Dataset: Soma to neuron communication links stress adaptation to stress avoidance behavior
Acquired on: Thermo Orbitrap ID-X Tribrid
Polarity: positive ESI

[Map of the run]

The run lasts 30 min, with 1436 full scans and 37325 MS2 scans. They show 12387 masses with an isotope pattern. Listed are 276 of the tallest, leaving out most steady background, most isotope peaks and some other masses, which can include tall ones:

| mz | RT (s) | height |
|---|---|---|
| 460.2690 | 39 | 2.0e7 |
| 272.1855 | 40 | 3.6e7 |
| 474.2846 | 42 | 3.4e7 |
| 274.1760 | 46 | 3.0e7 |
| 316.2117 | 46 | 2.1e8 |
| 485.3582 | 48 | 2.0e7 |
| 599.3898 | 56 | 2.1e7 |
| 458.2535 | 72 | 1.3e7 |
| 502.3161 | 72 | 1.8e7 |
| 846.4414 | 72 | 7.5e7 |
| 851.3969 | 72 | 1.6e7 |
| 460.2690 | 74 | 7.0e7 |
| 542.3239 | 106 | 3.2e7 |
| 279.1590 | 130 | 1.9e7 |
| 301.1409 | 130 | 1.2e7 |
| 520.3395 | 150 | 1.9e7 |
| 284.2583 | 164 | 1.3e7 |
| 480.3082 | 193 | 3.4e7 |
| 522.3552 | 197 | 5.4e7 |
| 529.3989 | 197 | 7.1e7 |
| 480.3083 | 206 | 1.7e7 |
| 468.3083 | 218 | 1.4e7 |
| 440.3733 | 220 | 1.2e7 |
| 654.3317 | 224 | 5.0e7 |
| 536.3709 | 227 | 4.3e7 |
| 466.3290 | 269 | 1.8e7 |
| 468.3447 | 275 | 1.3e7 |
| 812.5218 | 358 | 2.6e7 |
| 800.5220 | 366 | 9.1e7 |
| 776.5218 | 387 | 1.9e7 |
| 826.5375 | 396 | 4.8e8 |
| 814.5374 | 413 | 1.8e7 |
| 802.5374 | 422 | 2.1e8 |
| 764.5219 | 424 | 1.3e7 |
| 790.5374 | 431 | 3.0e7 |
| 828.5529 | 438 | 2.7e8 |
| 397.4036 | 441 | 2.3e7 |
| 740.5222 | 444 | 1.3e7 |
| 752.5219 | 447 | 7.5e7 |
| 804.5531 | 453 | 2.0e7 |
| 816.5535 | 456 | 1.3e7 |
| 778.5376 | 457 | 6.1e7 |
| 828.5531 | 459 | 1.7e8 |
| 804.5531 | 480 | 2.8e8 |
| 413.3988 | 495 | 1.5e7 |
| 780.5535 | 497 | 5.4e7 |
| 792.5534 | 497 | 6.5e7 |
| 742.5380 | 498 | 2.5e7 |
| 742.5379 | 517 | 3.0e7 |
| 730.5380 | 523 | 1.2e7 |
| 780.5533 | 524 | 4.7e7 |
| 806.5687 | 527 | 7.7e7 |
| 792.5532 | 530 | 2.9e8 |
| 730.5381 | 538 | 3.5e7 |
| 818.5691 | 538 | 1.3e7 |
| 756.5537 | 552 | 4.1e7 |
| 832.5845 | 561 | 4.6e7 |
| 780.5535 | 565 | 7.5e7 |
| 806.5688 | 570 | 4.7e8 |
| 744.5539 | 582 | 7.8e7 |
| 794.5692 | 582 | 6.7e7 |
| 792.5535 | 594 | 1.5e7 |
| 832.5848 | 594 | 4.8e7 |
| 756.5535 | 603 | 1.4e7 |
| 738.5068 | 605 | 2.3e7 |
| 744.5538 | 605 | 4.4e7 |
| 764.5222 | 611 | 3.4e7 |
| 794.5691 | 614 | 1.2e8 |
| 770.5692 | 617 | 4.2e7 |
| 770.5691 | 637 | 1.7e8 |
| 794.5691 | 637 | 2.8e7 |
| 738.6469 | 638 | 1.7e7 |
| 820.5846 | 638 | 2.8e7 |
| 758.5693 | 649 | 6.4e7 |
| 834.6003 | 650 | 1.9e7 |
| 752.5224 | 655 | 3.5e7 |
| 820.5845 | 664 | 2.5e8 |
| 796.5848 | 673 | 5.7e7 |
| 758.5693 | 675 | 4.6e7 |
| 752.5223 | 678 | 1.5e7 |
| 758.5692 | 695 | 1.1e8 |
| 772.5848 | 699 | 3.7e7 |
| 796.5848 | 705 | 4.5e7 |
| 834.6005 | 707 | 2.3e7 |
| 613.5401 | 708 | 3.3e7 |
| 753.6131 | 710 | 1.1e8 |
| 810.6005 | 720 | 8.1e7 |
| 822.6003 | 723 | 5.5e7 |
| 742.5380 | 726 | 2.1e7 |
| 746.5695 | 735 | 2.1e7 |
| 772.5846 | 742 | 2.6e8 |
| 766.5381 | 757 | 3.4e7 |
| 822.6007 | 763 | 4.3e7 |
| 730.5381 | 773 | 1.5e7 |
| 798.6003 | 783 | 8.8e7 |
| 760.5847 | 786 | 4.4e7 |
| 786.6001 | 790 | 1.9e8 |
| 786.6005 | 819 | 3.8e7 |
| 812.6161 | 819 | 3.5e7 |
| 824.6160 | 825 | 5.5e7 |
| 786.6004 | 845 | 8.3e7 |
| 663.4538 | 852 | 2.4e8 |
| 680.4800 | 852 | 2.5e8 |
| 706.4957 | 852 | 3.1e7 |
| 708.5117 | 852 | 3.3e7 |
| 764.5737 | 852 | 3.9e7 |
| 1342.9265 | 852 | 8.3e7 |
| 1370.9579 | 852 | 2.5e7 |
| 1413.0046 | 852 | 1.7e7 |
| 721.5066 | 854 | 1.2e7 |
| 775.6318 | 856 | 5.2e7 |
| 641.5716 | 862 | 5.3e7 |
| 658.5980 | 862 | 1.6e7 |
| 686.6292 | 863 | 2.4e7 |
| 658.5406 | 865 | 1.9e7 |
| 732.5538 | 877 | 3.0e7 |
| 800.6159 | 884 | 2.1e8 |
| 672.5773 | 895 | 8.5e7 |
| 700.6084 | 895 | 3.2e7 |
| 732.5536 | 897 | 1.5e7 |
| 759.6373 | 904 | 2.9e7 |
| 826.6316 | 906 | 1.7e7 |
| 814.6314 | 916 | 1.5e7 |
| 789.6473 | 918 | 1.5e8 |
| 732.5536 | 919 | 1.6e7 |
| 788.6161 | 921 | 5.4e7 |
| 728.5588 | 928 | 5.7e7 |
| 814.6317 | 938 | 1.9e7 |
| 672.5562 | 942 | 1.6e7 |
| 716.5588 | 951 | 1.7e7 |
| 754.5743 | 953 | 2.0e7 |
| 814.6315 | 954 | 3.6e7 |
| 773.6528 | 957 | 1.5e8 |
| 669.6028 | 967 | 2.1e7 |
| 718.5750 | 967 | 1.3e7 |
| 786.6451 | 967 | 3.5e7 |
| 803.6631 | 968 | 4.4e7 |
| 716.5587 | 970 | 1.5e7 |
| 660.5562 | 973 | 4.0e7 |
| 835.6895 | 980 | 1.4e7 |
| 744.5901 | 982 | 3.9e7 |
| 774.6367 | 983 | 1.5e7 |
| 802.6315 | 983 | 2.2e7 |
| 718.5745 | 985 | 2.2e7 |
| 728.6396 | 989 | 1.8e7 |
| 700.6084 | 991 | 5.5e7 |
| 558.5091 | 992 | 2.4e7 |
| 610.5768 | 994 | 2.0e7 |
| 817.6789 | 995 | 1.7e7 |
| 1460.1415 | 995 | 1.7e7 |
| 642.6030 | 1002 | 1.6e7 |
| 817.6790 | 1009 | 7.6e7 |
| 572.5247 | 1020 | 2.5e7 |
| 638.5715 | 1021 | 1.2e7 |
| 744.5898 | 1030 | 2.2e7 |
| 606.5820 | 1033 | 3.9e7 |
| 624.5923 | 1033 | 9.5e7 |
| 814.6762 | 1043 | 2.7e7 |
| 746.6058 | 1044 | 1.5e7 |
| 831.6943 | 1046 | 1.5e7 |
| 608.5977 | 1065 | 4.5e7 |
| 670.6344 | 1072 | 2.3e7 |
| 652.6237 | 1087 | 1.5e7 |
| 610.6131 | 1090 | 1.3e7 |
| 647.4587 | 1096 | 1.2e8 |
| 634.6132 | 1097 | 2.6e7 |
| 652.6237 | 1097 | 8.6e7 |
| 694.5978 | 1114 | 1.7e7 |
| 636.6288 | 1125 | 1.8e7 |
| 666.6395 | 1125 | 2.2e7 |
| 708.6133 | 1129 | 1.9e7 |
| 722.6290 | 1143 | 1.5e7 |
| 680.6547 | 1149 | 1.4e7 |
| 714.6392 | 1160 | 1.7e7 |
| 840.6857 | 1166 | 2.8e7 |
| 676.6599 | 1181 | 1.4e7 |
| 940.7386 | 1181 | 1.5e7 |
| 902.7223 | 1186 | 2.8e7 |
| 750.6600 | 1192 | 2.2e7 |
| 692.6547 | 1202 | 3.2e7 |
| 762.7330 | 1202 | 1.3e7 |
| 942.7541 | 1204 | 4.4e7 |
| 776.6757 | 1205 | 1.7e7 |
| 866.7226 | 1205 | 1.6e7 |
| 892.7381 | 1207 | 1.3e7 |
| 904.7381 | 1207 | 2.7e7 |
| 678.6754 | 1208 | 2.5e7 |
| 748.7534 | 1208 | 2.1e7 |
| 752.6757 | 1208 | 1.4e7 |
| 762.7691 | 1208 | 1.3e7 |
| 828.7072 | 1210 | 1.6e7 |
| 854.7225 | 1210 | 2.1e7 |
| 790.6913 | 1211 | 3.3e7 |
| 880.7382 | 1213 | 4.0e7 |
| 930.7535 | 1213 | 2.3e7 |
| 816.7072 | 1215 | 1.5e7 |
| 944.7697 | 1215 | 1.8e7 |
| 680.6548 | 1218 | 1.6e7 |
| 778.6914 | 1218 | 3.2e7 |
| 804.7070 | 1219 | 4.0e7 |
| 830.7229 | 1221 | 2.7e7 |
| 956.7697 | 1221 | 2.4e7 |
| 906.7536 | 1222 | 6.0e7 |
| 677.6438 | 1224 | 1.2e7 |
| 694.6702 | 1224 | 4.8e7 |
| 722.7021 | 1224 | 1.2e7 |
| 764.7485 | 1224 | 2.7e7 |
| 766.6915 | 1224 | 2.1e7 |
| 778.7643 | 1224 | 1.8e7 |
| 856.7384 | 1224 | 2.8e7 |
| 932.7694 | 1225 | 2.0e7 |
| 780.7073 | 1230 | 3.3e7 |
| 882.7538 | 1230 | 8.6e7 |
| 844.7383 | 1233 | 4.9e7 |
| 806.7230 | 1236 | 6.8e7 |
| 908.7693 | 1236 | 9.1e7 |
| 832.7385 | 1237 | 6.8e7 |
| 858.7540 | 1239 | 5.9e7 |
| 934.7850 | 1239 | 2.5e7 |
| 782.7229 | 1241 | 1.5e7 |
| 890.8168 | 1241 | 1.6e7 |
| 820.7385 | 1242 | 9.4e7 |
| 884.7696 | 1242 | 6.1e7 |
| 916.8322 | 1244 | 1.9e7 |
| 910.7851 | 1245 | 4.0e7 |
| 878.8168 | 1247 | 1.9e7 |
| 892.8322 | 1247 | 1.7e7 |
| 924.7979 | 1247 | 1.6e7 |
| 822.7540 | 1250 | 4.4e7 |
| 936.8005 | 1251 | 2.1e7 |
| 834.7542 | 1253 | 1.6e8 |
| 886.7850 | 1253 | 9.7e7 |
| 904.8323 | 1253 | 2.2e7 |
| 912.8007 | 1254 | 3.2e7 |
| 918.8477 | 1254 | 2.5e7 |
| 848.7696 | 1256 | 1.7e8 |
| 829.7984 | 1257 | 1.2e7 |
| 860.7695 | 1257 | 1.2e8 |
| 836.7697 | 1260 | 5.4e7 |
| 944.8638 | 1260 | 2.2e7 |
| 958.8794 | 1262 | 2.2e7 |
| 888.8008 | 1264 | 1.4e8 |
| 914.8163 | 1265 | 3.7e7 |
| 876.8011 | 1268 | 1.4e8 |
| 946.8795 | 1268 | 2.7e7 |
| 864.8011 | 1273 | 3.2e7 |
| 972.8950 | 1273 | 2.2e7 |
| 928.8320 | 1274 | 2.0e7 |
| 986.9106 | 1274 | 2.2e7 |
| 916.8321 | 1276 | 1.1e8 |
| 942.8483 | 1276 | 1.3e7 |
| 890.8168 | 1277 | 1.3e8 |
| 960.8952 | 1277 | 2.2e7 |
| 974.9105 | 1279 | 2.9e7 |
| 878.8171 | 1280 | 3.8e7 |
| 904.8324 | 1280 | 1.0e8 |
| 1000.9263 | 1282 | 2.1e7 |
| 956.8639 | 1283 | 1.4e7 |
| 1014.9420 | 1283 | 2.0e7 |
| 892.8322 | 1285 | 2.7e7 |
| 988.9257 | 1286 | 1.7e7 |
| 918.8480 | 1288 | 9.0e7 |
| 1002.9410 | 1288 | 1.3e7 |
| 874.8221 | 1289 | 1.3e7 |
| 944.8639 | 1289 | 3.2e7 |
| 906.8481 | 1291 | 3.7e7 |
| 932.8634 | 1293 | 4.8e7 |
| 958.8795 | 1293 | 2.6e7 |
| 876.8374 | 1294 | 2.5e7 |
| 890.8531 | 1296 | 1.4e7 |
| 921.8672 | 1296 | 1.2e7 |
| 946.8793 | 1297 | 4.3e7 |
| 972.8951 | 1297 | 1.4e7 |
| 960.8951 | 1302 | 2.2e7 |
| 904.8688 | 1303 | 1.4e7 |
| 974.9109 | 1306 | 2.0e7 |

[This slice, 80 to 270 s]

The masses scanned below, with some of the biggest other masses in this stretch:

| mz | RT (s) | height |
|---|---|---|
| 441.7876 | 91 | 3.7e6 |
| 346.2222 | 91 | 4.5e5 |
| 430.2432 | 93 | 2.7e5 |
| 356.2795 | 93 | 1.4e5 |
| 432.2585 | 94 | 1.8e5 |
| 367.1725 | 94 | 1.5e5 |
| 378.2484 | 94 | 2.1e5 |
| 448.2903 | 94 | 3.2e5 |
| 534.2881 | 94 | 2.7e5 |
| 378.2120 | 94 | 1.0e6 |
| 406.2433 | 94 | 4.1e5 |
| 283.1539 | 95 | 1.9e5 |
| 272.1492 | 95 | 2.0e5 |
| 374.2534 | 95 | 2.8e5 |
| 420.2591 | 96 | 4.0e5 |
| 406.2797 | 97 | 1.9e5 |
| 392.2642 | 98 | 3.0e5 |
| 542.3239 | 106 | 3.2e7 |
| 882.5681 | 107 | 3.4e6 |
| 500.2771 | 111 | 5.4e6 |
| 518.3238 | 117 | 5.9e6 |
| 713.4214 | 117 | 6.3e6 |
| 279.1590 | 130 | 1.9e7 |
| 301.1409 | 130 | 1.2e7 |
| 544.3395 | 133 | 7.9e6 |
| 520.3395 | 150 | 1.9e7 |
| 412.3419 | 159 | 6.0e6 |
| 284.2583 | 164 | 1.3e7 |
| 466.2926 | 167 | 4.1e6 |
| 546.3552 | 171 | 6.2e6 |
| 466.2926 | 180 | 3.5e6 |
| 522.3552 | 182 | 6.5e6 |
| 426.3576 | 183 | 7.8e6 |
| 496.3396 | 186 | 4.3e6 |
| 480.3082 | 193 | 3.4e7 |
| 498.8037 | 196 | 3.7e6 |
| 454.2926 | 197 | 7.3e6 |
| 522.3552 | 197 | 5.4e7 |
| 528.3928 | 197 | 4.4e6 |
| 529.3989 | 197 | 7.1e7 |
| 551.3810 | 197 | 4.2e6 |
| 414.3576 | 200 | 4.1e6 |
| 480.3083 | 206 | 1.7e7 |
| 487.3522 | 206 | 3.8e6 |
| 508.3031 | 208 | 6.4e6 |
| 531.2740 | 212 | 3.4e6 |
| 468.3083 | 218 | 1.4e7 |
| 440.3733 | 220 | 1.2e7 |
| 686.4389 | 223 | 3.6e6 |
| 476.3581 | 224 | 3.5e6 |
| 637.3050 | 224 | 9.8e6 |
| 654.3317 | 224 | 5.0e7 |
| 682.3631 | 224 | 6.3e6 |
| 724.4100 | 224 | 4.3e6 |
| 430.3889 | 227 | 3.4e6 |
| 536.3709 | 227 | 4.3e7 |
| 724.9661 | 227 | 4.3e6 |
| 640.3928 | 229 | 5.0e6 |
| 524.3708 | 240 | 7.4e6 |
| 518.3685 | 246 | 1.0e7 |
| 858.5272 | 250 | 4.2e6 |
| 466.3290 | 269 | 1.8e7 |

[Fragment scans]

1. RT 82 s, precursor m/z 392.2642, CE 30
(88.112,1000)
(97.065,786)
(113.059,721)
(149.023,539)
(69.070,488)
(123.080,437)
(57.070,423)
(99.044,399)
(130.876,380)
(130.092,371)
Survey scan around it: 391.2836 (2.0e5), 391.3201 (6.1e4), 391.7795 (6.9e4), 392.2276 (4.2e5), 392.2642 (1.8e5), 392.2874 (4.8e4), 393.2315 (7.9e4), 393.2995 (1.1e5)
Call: Tentative composition C19H38NO7+. Confidence 0.61. The spectrum may be mixed.
Peak formulas, by exact mass:
m/z 149.023 C8H5O3+
m/z 123.080 C8H11O+
m/z 113.059 C6H9O2+
m/z 99.044 C5H7O2+
m/z 97.065 C6H9O+
m/z 88.112 C5H14N+
m/z 69.070 C5H9+
m/z 57.070 C4H9+

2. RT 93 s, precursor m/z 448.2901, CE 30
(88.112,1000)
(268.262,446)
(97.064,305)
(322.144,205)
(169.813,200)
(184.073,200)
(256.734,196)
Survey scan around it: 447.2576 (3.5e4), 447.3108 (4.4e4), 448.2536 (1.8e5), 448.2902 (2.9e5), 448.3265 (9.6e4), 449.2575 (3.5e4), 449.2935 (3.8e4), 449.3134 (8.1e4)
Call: Tentative formulas, best first: C22H42NO8+ 0.62. If C22H42NO8+: assigned product ions: 268.262 C17H34NO+, 97.064 C6H9O+.

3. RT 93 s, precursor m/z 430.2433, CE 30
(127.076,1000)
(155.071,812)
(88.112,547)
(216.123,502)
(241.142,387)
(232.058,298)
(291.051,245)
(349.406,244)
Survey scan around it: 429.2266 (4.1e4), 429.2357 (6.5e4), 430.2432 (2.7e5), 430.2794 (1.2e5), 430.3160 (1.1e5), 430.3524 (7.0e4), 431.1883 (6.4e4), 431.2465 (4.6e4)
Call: Tentative composition C21H36NO8+. Confidence 0.84. Likely class: Carboxylic acids and derivatives. The spectrum may be mixed.
Peak formulas, by exact mass:
m/z 241.142 C13H21O4+
m/z 216.123 C10H18NO4+
m/z 155.071 C8H11O3+
m/z 127.076 C7H11O2+

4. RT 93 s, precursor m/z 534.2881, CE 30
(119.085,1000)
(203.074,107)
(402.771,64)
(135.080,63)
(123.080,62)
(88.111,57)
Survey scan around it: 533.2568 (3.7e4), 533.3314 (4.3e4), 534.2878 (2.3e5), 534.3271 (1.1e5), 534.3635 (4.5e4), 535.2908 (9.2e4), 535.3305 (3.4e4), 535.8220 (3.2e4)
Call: Tentative formulas, best first: C29H44NO6S+ 0.38. Small ions: 135.080 C9H11O+, 123.080 C8H11O+, 119.085 C9H11+, 88.111 C5H14N+.

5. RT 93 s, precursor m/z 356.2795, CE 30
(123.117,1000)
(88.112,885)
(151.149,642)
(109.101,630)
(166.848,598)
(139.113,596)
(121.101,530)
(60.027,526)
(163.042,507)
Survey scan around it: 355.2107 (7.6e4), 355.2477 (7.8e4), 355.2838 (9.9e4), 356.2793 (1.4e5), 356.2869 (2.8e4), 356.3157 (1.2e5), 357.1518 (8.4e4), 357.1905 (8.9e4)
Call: Tentative composition C20H38NO4+. Confidence 0.65. The spectrum may be mixed.
Peak formulas, by exact mass:
m/z 123.117 C9H15+
m/z 121.101 C9H13+
m/z 109.101 C8H13+
m/z 88.112 C5H14N+
Candidates for C20H34O4 [M+NH4]+, with the chance of each:
Nuapapuin a methyl ester, COC(=O)C(C)C1CCC(C)(CCC2=C(C)CCCC2(C)C)OO1 (11%)
CC(C)=CCC(O)C(C)=CCC(O)C(=CCCC(C)=CCO)CO (5%)
CC(=CCCC(C)=CC(O)CC(=CCCC(C)=CCO)CO)CO (3%)
not listed (81%)

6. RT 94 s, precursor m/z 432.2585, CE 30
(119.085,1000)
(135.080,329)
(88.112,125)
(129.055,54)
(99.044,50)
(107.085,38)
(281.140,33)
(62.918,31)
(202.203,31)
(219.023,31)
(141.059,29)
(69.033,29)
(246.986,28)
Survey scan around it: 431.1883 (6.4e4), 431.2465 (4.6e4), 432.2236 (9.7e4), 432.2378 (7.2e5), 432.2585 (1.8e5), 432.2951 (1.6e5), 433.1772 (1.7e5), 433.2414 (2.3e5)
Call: Tentative formulas, best first: C21H38NO8+ 0.71. If C21H38NO8+: assigned ions: 135.080 C9H11O+, 129.055 C6H9O3+, 119.085 C9H11+, 99.044 C5H7O2+. The spectrum may be mixed.

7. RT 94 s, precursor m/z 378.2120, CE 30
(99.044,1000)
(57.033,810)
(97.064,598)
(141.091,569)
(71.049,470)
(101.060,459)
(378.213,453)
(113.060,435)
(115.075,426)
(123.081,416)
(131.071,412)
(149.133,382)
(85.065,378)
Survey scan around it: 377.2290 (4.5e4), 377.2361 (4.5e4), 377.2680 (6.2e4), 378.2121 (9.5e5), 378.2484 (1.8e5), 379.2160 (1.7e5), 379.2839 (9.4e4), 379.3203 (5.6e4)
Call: C17H32NO8+; most likely C17H28O8 as [M+NH4]+. No structure assigned. Confidence 0.89.
Peak formulas, by exact mass:
m/z 378.213 C17H32NO8+ (precursor)
m/z 149.133 C11H17+
m/z 141.091 C8H13O2+
m/z 123.081 C8H11O+
m/z 115.075 C6H11O2+
m/z 113.060 C6H9O2+
m/z 101.060 C5H9O2+
m/z 99.044 C5H7O2+
m/z 97.064 C6H9O+
m/z 85.065 C5H9O+
m/z 71.049 C4H7O+
m/z 57.033 C3H5O+
Candidates for C17H28O8 [M+NH4]+, with the chance of each:
C(OCC(COCC1CO1)(COCC1CO1)COCC1CO1)C1CO1 (28%)
CCC(=O)OCC(COC(=O)CC)(COC(=O)CC)COC(=O)CC (5%)
not listed (67%)

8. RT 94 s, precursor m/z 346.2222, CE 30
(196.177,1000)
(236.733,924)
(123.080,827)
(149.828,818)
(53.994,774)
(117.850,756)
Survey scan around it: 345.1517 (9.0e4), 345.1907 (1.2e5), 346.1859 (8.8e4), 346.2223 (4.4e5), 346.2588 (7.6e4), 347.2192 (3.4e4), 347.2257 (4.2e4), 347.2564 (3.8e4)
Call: Tentative composition C17H32NO6+. A better scan would help confirm this. Some main peaks are unassigned, so the spectrum may be mixed.

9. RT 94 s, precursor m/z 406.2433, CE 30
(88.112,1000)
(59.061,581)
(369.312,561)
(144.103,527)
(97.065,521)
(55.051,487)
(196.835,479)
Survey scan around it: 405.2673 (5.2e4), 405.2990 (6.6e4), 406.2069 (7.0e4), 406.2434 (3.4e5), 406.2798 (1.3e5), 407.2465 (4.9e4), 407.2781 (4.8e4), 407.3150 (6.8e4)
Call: Tentative composition C19H36NO8+. A better scan would help confirm this. Some main peaks are unassigned, so the spectrum may be mixed.

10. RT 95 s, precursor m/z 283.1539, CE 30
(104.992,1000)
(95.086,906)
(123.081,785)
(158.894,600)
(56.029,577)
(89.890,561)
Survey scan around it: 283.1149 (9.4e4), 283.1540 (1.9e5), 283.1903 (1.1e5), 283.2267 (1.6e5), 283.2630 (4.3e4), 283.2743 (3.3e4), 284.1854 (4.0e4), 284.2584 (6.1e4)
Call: Tentative composition C15H23O5+. A better scan would help confirm this. Some main peaks are unassigned, so the spectrum may be mixed. The spectrum may be mixed.

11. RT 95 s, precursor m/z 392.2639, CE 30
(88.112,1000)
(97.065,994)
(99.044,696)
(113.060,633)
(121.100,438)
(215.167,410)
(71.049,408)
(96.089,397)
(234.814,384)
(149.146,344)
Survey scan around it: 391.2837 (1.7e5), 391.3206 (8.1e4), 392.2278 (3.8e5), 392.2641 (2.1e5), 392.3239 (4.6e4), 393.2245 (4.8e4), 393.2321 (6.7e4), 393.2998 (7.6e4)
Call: Tentative composition C19H38NO7+. Another ion of the same compound would help confirm this. Confidence 0.66. The spectrum may be mixed.
Peak formulas, by exact mass:
m/z 215.167 C15H21N+•
m/z 121.100 C9H13+
m/z 113.060 C6H9O2+
m/z 99.044 C5H7O2+
m/z 97.065 C6H9O+
m/z 88.112 C5H14N+
m/z 71.049 C4H7O+

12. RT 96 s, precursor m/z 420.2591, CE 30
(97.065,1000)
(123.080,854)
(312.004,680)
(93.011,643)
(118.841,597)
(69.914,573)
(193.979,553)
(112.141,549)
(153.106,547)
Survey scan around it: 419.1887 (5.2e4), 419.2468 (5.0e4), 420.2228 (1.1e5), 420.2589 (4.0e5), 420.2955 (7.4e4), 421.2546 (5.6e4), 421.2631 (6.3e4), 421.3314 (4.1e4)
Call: Tentative composition C20H38NO8+. A better scan would help confirm this. Some main peaks are unassigned, so the spectrum may be mixed.

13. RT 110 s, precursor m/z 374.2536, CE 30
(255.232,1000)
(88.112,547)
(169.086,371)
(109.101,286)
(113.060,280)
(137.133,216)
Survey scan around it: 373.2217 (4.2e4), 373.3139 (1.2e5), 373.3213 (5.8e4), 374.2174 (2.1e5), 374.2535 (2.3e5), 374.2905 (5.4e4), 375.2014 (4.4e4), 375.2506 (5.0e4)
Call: Tentative composition C19H36NO6+. Confidence 0.57. The spectrum may be mixed.
Peak formulas, by exact mass:
m/z 255.232 C16H31O2+
m/z 169.086 C9H13O3+
m/z 137.133 C10H17+
m/z 113.060 C6H9O2+
m/z 109.101 C8H13+

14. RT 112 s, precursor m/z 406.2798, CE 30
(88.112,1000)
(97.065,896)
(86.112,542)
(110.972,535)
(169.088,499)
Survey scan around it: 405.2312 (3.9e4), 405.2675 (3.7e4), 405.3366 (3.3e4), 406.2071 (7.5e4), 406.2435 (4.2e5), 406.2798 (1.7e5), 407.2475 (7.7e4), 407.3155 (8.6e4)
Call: Tentative composition C20H40NO7+. Another ion of the same compound would help confirm this. Confidence 0.67. The spectrum may be mixed.
Peak formulas, by exact mass:
m/z 169.088 C12H11N+•
m/z 97.065 C6H9O+
m/z 88.112 C5H14N+

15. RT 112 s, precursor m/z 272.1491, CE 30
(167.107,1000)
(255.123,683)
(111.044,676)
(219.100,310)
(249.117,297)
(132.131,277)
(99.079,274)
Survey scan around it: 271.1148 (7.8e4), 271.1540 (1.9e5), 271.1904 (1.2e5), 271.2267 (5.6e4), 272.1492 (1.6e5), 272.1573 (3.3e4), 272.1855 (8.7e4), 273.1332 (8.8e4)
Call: Tentative composition C13H22NO5+. Confidence 0.87.
Peak formulas, by exact mass:
m/z 167.107 C10H15O2+
m/z 111.044 C6H7O2+
m/z 99.079 C6H11O+

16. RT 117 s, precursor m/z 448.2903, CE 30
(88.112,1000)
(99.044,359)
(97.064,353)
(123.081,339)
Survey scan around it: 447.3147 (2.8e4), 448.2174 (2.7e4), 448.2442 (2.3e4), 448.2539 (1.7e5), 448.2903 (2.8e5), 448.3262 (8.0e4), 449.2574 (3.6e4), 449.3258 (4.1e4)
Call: Tentative composition C22H42NO8+. Confidence 0.51. The spectrum may be mixed.
Peak formulas, by exact mass:
m/z 123.081 C8H11O+
m/z 99.044 C5H7O2+
m/z 97.064 C6H9O+
m/z 88.112 C5H14N+

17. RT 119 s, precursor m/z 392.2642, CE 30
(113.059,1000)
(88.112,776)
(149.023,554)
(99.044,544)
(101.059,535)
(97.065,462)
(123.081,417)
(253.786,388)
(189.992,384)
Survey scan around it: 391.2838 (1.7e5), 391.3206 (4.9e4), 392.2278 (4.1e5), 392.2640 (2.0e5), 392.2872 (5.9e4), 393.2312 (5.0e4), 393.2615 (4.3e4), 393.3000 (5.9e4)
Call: Tentative composition C19H38NO7+. Confidence 0.61. The spectrum may be mixed.
Peak formulas, by exact mass:
m/z 149.023 C8H5O3+
m/z 123.081 C8H11O+
m/z 113.059 C6H9O2+
m/z 101.059 C5H9O2+
m/z 99.044 C5H7O2+
m/z 97.065 C6H9O+
m/z 88.112 C5H14N+

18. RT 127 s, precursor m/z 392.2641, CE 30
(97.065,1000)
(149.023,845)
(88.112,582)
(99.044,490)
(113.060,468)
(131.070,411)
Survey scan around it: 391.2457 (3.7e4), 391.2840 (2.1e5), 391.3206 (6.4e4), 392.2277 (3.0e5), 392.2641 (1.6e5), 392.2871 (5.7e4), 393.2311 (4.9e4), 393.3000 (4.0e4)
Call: Tentative composition C19H38NO7+. Possibly formed in the source. Confidence 0.51. The spectrum may be mixed.
Peak formulas, by exact mass:
m/z 149.023 C8H5O3+
m/z 131.070 C6H11O3+
m/z 113.060 C6H9O2+
m/z 99.044 C5H7O2+
m/z 97.065 C6H9O+
m/z 88.112 C5H14N+

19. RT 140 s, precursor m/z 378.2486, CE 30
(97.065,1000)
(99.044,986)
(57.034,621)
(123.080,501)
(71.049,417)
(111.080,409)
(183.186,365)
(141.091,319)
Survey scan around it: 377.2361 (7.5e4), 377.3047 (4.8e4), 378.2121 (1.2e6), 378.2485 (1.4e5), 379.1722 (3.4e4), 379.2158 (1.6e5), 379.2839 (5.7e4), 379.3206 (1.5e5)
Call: C18H36NO7+; most likely C18H32O7 as [M+NH4]+. No structure assigned. Confidence 0.72. The spectrum may be mixed.
Peak formulas, by exact mass:
m/z 141.091 C8H13O2+
m/z 123.080 C8H11O+
m/z 111.080 C7H11O+
m/z 99.044 C5H7O2+
m/z 97.065 C6H9O+
m/z 71.049 C4H7O+
m/z 57.034 C3H5O+

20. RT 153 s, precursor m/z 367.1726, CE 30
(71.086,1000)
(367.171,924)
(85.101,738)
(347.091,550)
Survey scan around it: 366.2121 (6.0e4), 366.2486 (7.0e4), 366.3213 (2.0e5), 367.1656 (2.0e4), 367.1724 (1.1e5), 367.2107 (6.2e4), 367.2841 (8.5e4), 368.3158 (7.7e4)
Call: Composition C17H28NaO7+; not identified further. Another ion of the same compound would help confirm this. Confidence 0.95.
Peak formulas, by exact mass:
m/z 367.171 C17H28NaO7+ (precursor)
m/z 85.101 C6H13+
m/z 71.086 C5H11+

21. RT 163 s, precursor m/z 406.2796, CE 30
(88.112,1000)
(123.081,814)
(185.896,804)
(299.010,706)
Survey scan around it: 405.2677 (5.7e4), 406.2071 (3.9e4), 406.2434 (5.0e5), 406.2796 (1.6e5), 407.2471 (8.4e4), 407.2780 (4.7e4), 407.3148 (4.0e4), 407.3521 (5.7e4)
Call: Tentative composition C20H40NO7+. Another ion of the same compound would help confirm this. Confidence 0.75. The spectrum may be mixed.
Peak formulas, by exact mass:
m/z 123.081 C8H11O+
m/z 88.112 C5H14N+

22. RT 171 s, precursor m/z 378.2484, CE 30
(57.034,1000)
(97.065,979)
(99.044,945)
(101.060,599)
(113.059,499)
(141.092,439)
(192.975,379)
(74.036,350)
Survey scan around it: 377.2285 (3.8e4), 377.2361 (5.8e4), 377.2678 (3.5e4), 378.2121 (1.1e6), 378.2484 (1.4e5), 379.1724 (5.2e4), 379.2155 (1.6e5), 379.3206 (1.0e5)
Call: Composition C18H36NO7+; not identified further. Confidence 0.92.
Peak formulas, by exact mass:
m/z 113.059 C6H9O2+
m/z 101.060 C5H9O2+
m/z 99.044 C5H7O2+
m/z 97.065 C6H9O+
m/z 57.034 C3H5O+

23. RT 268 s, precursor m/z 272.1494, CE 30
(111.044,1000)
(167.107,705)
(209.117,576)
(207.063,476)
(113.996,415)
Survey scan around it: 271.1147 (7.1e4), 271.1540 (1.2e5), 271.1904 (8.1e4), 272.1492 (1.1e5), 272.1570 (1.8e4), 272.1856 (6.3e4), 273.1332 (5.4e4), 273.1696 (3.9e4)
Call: Tentative composition C13H22NO5+. Confidence 0.85.
Peak formulas, by exact mass:
m/z 209.117 C12H17O3+ (loss of CH5NO2)
m/z 167.107 C10H15O2+
m/z 111.044 C6H7O2+

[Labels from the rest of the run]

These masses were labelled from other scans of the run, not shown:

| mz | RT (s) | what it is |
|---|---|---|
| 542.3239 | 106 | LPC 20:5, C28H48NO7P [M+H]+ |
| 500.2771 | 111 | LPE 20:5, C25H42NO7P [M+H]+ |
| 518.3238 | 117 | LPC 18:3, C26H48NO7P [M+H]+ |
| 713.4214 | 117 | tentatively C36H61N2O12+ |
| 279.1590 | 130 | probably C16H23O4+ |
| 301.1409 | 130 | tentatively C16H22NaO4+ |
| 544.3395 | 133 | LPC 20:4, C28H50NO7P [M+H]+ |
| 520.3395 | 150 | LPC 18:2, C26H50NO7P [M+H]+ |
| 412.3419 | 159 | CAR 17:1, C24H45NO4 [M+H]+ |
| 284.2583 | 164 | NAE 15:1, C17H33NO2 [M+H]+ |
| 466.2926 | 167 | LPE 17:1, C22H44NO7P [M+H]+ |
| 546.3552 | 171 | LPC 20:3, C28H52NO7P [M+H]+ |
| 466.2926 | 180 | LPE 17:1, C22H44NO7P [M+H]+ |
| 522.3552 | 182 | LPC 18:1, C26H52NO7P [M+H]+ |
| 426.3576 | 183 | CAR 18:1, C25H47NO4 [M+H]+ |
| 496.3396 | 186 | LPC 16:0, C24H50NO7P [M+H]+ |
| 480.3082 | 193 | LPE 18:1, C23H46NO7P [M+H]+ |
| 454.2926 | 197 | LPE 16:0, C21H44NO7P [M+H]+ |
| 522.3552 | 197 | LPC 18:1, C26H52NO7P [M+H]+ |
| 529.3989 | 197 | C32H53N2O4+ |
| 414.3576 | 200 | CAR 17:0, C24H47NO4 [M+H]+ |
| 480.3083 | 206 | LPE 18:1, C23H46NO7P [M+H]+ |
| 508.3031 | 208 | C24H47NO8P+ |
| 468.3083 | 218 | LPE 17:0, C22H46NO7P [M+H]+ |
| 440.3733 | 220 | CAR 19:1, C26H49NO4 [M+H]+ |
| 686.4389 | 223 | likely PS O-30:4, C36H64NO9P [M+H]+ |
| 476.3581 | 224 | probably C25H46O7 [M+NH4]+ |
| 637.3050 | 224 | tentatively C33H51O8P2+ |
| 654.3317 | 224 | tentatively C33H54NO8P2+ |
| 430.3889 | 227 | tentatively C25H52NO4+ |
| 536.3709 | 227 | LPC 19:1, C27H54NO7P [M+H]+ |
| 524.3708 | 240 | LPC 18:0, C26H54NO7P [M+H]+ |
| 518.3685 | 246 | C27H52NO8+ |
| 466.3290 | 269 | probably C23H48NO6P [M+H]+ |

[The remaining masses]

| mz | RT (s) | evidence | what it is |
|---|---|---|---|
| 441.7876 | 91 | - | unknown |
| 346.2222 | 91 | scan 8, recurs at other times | tentatively C17H32NO6+ (the spectrum may be mixed) (perhaps background, or a peak's tail) |
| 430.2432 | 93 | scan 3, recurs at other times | tentatively C21H36NO8+ (the spectrum may be mixed) (perhaps background, or a peak's tail) |
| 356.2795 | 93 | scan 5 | tentatively C20H38NO4+ (the spectrum may be mixed) |
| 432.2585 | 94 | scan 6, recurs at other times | unknown (perhaps background, or a peak's tail) |
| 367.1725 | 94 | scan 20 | probably C17H28NaO7+ |
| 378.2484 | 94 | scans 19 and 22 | probably C18H32O7 [M+NH4]+ (the spectrum may be mixed) |
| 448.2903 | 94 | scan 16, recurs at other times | tentatively C22H42NO8+ (the spectrum may be mixed) (perhaps background, or a peak's tail) |
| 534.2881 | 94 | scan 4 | unknown |
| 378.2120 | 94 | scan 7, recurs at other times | probably C17H28O8 [M+NH4]+ (perhaps background, or a peak's tail) |
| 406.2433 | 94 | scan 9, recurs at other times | tentatively C19H36NO8+ (the spectrum may be mixed) (perhaps background, or a peak's tail) |
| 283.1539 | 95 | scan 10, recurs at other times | tentatively C15H23O5+ (the spectrum may be mixed) (perhaps background, or a peak's tail) |
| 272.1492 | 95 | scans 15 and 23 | tentatively C13H22NO5+ |
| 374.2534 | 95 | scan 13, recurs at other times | tentatively C19H36NO6+ (the spectrum may be mixed) (perhaps background, or a peak's tail) |
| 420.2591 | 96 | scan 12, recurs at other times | tentatively C20H38NO8+ (the spectrum may be mixed) (perhaps background, or a peak's tail) |
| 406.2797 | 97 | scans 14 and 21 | tentatively C20H40NO7+ (the spectrum may be mixed) |
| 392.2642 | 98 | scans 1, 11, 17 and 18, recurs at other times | tentatively C19H38NO7+ (the spectrum may be mixed) (perhaps background, or a peak's tail) |
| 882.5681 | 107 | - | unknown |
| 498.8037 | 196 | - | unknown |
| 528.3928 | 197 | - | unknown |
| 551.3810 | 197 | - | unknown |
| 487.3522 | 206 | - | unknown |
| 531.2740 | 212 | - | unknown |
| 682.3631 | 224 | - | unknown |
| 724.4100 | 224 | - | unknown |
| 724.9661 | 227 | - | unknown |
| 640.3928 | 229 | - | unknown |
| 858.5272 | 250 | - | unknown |